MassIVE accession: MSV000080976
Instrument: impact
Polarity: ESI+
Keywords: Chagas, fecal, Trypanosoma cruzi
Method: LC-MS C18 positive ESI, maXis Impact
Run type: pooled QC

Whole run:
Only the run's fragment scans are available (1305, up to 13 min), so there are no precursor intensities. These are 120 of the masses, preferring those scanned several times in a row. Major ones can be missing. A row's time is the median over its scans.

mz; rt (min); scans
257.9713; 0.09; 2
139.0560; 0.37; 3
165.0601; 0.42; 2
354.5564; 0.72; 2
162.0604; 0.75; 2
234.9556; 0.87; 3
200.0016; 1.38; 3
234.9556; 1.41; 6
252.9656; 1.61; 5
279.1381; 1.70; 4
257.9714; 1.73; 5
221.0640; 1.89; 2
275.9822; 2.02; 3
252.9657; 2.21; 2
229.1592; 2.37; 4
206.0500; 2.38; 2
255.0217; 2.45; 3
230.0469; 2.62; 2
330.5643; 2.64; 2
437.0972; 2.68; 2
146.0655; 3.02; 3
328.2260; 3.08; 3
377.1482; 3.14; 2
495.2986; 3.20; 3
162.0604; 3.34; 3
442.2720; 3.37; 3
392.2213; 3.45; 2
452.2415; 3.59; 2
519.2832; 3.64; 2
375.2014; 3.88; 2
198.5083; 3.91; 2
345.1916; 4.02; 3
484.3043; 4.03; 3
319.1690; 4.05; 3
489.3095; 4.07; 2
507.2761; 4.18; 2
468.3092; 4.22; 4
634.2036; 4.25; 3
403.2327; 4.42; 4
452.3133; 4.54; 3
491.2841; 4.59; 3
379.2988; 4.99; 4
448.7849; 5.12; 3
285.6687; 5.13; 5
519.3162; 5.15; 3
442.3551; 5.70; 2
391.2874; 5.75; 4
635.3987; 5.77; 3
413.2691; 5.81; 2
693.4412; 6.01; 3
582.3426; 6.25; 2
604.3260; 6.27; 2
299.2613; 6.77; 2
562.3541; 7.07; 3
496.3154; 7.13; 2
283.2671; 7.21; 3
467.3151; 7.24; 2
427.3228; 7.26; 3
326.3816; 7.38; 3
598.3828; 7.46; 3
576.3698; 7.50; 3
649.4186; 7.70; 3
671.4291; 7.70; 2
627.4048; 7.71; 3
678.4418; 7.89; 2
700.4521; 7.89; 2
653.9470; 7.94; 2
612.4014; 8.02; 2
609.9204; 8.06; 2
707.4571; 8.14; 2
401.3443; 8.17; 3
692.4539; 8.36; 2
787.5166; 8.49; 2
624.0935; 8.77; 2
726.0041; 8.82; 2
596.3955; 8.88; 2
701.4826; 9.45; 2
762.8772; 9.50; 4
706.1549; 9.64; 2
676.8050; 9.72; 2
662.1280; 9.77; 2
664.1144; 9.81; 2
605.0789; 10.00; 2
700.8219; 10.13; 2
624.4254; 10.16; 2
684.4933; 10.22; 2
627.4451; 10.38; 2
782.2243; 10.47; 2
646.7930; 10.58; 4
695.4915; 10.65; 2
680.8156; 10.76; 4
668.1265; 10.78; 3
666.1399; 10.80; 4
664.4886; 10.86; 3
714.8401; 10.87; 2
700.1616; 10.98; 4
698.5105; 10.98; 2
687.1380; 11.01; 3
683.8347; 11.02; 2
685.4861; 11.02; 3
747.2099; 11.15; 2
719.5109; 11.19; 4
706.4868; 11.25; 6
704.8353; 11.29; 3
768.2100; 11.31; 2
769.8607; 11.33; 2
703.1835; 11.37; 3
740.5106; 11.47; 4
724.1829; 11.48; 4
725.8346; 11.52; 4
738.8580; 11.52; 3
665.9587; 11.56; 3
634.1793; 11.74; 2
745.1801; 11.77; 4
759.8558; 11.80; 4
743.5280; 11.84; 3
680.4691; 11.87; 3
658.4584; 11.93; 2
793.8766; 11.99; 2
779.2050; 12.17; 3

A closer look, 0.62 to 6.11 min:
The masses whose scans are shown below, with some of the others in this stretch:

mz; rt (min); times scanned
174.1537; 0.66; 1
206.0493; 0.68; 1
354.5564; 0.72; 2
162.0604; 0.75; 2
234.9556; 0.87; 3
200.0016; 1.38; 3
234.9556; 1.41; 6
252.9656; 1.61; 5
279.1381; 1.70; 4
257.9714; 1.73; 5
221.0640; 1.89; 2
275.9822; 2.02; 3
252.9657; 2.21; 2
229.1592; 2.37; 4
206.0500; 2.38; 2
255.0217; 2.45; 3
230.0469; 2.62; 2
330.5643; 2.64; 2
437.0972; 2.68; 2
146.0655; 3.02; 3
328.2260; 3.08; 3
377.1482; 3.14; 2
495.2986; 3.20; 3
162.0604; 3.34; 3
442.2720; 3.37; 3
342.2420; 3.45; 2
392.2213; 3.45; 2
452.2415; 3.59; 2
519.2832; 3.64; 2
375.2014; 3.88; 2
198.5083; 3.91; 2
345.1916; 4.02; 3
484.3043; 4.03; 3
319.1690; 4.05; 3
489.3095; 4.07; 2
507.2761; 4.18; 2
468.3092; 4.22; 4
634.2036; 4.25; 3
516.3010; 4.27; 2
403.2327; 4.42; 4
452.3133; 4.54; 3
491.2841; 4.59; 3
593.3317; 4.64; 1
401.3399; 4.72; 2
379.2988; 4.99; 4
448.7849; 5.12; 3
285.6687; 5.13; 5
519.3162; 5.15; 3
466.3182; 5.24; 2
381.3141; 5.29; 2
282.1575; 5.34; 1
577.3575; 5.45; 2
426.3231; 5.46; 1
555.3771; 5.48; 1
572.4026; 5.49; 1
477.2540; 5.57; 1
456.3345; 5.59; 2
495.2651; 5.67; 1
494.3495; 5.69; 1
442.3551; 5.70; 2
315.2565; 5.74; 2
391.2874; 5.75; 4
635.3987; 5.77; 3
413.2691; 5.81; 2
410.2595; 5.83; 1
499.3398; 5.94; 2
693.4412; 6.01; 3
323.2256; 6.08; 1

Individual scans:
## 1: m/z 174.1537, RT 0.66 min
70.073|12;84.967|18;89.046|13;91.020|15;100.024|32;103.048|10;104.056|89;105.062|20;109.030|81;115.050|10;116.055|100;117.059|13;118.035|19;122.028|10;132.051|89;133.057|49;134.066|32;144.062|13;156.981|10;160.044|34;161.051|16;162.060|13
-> Not annotated.

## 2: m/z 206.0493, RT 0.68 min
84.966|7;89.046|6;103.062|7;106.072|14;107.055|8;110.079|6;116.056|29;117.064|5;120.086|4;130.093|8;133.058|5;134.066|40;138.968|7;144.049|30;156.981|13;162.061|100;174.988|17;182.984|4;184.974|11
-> Tentative composition C7H12NO4S+. This scan alone may not settle the call.

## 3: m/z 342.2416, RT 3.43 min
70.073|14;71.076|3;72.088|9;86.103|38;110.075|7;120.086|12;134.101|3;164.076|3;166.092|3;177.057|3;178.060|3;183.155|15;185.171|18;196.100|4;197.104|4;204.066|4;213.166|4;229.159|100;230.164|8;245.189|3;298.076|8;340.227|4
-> Likely formula C17H31N3O4 ([M+H]+, ion C17H32N3O4+). Class: Carboxylic acids and derivatives.

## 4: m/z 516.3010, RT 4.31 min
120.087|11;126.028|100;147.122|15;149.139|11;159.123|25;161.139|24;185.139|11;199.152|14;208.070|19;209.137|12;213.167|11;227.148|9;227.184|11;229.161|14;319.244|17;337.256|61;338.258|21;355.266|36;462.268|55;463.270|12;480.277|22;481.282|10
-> Neutral formula C26H45NO7S ([M+H]+); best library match taurohyocholic acid, SMILES O=C(CCC(C)C1CCC2C3C(O)C(O)C4CC(O)CCC4(C)C3CCC12C)NCCS(=O)(=O)O. Belongs to Lipids and lipid-like molecules / Steroids and steroid derivatives.
Peaks:
  480.277: C26H42NO5S+ (loss of 2 H2O)
  462.268: C26H40NO4S+ (loss of 3 H2O)
  319.244: C24H31+
  229.161: C16H21O+
  227.184: C14H27S+
  227.148: C13H23OS+
  209.137: C13H21S+
  199.152: C12H23S+
  159.123: C9H19S+
  147.122: C8H19S+

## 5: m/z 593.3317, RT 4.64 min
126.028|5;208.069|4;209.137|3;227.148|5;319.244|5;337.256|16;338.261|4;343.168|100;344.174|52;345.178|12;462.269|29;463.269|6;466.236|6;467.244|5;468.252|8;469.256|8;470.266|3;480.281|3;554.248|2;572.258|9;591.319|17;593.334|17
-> Likely formula C33H44N4O6 ([M+H]+, ion C33H45N4O6+). Class: Tetrapyrroles and derivatives.
Chance of each structure for C33H44N4O6 [M+H]+:
  CCC1=C(C)C(=O)NC1CC1=NC(=Cc2[nH]c(CC3NC(=O)C(CC)C3C)c(C)c2CCC(=O)O)C(CCC(=O)O)=C1C (in silico): 0.12
  CCC=C(C)C(Cc1[nH]c(C=C2N=C(CC3NC(=O)C(C)=C3CC)C(C)=C2CCC(=O)O)c(CCC(=O)O)c1C)NC=O: 0.04
  something else: 0.84
Peaks:
  593.334: C33H45N4O6+ precursor
  469.256: C30H33N2O3+
  467.244: C28H35O6+
  462.269: C29H36NO4+
  337.256: C24H33O+
  319.244: C24H31+

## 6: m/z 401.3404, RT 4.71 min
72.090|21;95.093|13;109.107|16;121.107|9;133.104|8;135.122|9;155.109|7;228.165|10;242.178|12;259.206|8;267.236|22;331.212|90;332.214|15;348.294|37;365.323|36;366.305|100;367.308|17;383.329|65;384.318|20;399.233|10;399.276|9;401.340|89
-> Likely formula C22H44N2O4 ([M+H]+, ion C22H45N2O4+).
Peaks:
  401.340: C22H45N2O4+ precursor
  383.329: C22H43N2O3+ (loss of H2O)
  366.305: C22H40NO3+ (loss of H2O + NH3)
  348.294: C22H38NO2+ (loss of 2 H2O + NH3)
  267.236: C17H31O2+
  242.178: C13H24NO3+
  155.109: C9H15O2+

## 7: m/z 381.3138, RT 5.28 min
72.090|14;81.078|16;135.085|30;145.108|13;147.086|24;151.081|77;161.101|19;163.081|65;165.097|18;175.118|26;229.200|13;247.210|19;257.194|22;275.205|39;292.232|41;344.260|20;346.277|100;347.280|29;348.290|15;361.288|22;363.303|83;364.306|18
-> Tentative composition C22H41N2O3+. Much of the strong signal is not assigned to this ion.

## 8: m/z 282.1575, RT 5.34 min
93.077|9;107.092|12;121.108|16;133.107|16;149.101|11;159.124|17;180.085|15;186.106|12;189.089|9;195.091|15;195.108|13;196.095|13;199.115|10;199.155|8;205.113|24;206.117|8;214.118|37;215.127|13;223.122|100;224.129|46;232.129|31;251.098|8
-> Low-mass fragments fit 159.124 C6H15N4O+.

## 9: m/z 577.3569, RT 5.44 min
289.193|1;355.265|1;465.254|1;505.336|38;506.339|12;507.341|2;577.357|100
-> Likely formula C27H54O11 ([M+Na]+, ion C27H54NaO11+). Class: Organooxygen compounds. This ion alone may not settle the call.

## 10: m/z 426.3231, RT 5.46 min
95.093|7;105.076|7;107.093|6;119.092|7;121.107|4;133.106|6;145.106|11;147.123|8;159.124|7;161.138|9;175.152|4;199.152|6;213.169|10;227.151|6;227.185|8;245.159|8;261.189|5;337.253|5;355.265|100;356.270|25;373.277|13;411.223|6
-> [M+NH4]+ of C24H40O5; a weak lead is cholic acid, CC(CCC(=O)O)C1CCC2C3C(O)CC4CC(O)CCC4(C)C3CC(O)C12C or something close to it. Class: Steroids and steroid derivatives.
Chance of each structure for C24H40O5 [M+NH4]+:
  cholic acid, CC(CCC(=O)O)C1CCC2C3C(O)CC4CC(O)CCC4(C)C3CC(O)C12C: 0.24
  1beta,3alpha,7alpha-Trihydroxy-5beta-cholan-24-oic Acid, CC(CCC(=O)O)C1CCC2C3C(O)CC4CC(O)CC(O)C4(C)C3CCC12C: 0.04
  CC(CCC(=O)O)C1CC(O)C2C3CCC4CC(O)CCC4(C)C3C(O)CC12C: 0.03
  avicholic acid, CC(CCC(=O)O)C1C(O)CC2C3C(O)CC4CC(O)CCC4(C)C3CCC21C: 0.03
  something else: 0.66
Peaks:
  373.277: C24H37O3+ (loss of 2 H2O + NH3)
  355.265: C24H35O2+
  337.253: C24H33O+

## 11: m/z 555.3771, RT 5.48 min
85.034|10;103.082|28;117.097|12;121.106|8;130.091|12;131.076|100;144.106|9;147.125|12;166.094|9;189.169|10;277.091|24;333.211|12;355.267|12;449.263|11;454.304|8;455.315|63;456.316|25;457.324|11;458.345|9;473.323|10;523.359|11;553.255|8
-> Comes out with scan 9, and the two masses fit one molecule, C27H54O11, as [M+Na]+ there and [M+H]+ here. The ion is then C27H55O11+.

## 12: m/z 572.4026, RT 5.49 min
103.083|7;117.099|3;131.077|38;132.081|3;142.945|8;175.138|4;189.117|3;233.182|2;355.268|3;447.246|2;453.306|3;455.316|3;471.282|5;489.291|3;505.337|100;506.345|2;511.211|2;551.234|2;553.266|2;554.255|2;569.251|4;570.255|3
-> Appears at about the same time as scan 9, and together they fit one molecule, C27H54O11, as [M+Na]+ there and [M+NH4]+ here. That would make the ion C27H58NO11+.
Chance of each structure for C27H54O11 [M+NH4]+:
  CC(O)COC(C)COC(C)COC(C)COC(C)COC(C)COC(C)COC(C)COC(C)C(=O)O (in silico): 0.19
  CC(O)COC(C)COC(C)COC(C)C(=O)OC(C)COC(C)COC(C)COC(C)COC(C)CO: 0.06
  CC(O)COC(C)COC(C)COC(C)COC(C)COC(C)COC(C)COC(C)COCCC(=O)O: 0.03
  something else: 0.72
Peaks:
  505.337: C26H49O9+
  471.282: C21H43O11+

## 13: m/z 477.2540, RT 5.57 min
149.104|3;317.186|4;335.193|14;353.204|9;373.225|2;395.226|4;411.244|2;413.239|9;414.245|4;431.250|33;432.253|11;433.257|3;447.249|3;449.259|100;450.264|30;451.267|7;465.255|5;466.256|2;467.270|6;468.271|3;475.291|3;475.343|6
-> Tentative formulas, best first: C25H38N2O5P+ 0.09. Precursor loses CO to 449.259, CH2O2 to 431.250.

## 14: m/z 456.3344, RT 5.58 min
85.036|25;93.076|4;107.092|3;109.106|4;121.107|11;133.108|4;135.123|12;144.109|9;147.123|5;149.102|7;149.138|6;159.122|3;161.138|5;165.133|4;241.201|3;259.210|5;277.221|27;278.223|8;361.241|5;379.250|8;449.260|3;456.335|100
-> Tentative composition C25H46NO6+.

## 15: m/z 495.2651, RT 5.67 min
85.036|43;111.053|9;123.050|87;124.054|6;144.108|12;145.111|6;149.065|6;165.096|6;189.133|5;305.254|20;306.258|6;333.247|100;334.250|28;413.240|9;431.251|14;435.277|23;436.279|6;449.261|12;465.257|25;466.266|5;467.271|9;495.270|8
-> Precursor loses CH2O to 465.257, CH2O2 to 449.261, CH2O2 + H2O to 431.251.

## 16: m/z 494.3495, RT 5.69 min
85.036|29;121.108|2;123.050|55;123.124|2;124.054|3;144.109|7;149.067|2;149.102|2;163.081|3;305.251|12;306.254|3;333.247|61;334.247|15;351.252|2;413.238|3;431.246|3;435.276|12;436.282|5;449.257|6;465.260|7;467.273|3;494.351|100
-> Tentative composition C28H48NO6+.

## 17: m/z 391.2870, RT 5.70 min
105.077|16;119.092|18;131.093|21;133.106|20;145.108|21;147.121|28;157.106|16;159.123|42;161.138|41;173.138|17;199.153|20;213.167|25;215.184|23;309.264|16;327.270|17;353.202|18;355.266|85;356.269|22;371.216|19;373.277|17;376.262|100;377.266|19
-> Likely formula C24H38O4 ([M+H]+, ion C24H39O4+). Much of the strong signal is not assigned to this ion.

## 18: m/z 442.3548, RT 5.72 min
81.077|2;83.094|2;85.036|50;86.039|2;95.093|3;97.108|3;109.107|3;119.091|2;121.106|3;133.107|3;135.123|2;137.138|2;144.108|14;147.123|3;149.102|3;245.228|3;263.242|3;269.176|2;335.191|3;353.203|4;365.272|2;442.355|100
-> Tentative composition C25H48NO5+. This scan alone may not settle the call.

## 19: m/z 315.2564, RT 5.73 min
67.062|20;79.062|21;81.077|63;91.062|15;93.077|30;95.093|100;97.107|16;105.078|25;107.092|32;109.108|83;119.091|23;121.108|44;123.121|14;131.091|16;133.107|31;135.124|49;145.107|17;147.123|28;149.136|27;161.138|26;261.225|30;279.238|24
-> Likely formula C18H34O4 ([M+H]+, ion C18H35O4+). Much of the strong signal is not assigned to this ion.

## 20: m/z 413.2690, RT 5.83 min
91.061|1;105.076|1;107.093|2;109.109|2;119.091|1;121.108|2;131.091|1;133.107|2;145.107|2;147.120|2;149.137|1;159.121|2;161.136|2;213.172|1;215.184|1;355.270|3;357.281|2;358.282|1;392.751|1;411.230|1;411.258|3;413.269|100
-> Comes out with scan 17, and together they fit one molecule, C24H38O4, as [M+H]+ there and [M+Na]+ here. The ion is then C24H38NaO4+.

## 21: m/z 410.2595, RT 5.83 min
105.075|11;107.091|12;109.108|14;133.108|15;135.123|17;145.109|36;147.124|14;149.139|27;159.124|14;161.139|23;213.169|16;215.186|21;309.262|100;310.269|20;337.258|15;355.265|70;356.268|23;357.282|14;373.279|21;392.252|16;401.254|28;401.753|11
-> Low-mass fragments fit 149.139 C5H17N4O+, 147.124 C5H15N4O+.

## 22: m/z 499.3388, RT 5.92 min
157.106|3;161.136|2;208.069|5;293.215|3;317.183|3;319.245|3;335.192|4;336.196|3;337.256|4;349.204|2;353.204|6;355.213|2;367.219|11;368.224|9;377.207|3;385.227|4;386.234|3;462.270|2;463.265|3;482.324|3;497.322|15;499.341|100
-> Tentative composition C29H48NaO5+. This scan alone may not settle the call.

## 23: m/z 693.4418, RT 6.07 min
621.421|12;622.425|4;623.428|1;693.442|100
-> Likely formula C33H66O13 ([M+Na]+, ion C33H66NaO13+). This ion alone may not settle the call.

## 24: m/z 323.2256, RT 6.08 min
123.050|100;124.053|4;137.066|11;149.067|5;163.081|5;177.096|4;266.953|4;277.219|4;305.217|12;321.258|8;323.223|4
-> Tentative composition C19H31O4+. This scan alone may not settle the call. Much of the strong signal is not assigned to this ion.

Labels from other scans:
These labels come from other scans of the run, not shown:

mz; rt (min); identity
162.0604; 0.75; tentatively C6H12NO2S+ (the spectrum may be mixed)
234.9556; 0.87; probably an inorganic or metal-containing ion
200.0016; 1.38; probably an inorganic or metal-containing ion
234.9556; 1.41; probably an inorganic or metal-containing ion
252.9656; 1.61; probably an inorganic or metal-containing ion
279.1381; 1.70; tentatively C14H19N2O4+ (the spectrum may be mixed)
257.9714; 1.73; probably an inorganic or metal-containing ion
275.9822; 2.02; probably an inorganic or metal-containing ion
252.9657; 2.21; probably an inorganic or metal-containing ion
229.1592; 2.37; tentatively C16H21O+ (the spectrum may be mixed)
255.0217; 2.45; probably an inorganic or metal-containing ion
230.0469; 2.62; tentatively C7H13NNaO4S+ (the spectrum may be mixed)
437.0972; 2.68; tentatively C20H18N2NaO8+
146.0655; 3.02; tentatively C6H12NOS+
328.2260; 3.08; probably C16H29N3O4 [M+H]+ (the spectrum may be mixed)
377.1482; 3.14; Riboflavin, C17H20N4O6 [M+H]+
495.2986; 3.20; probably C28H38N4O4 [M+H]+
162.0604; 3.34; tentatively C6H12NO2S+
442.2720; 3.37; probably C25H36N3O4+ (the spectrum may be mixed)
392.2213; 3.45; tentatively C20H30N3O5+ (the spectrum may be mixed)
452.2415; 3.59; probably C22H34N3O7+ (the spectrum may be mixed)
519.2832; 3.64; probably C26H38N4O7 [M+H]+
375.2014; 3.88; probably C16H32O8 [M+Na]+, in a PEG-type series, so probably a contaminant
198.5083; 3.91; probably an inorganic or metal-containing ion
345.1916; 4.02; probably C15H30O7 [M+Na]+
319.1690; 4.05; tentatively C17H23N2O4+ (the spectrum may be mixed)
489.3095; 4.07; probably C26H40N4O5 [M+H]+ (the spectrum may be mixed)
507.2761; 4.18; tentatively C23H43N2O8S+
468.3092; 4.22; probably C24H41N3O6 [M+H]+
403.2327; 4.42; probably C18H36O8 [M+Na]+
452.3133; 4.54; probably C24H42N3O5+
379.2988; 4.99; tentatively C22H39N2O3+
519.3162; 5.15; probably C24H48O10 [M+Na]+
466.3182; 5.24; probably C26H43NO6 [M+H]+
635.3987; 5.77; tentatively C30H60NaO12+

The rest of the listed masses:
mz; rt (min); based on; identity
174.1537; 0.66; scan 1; unlabelled
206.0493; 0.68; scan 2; tentatively C7H12NO4S+
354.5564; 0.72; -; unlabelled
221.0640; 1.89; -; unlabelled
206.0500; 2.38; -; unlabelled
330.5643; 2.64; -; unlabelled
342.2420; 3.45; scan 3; probably C17H31N3O4 [M+H]+
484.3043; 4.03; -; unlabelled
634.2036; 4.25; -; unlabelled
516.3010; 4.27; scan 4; putatively taurohyocholic acid, C26H45NO7S [M+H]+
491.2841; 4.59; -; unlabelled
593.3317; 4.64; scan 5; probably C33H44N4O6 [M+H]+
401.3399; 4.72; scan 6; probably C22H44N2O4 [M+H]+
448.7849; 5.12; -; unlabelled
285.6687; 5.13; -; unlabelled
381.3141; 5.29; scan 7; tentatively C22H41N2O3+ (the spectrum may be mixed)
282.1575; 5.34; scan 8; unlabelled
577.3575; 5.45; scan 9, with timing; probably [M+Na]+ of the molecule that gives 572.4026 (C27H54O11)
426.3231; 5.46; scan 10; tentatively cholic acid or an isomer, C24H40O5 [M+NH4]+
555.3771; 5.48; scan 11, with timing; probably [M+H]+ of the molecule that gives 572.4026 (C27H54O11)
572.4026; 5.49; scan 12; probably C27H54O11 [M+NH4]+
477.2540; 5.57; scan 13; unlabelled
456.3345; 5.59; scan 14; tentatively C25H46NO6+
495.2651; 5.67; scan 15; unlabelled
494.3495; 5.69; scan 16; tentatively C28H48NO6+
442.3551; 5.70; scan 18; tentatively C25H48NO5+
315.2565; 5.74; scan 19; probably C18H34O4 [M+H]+ (the spectrum may be mixed)
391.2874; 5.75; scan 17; probably C24H38O4 [M+H]+ (the spectrum may be mixed)
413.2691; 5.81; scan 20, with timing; probably [M+Na]+ of the molecule that gives 391.2874 (C24H38O4)
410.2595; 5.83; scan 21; unlabelled
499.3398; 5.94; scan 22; tentatively C29H48NaO5+
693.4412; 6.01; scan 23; probably C33H66O13 [M+Na]+
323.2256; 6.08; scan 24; tentatively C19H31O4+ (the spectrum may be mixed)

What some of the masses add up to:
- At 5.49 min, 3 masses probably come from one molecule, C27H54O11: 572.4026 [M+NH4]+, 555.3771 [M+H]+ and 577.3575 [M+Na]+.
- At 5.75 min, 2 masses probably come from one molecule, C24H38O4: 391.2874 [M+H]+ and 413.2691 [M+Na]+.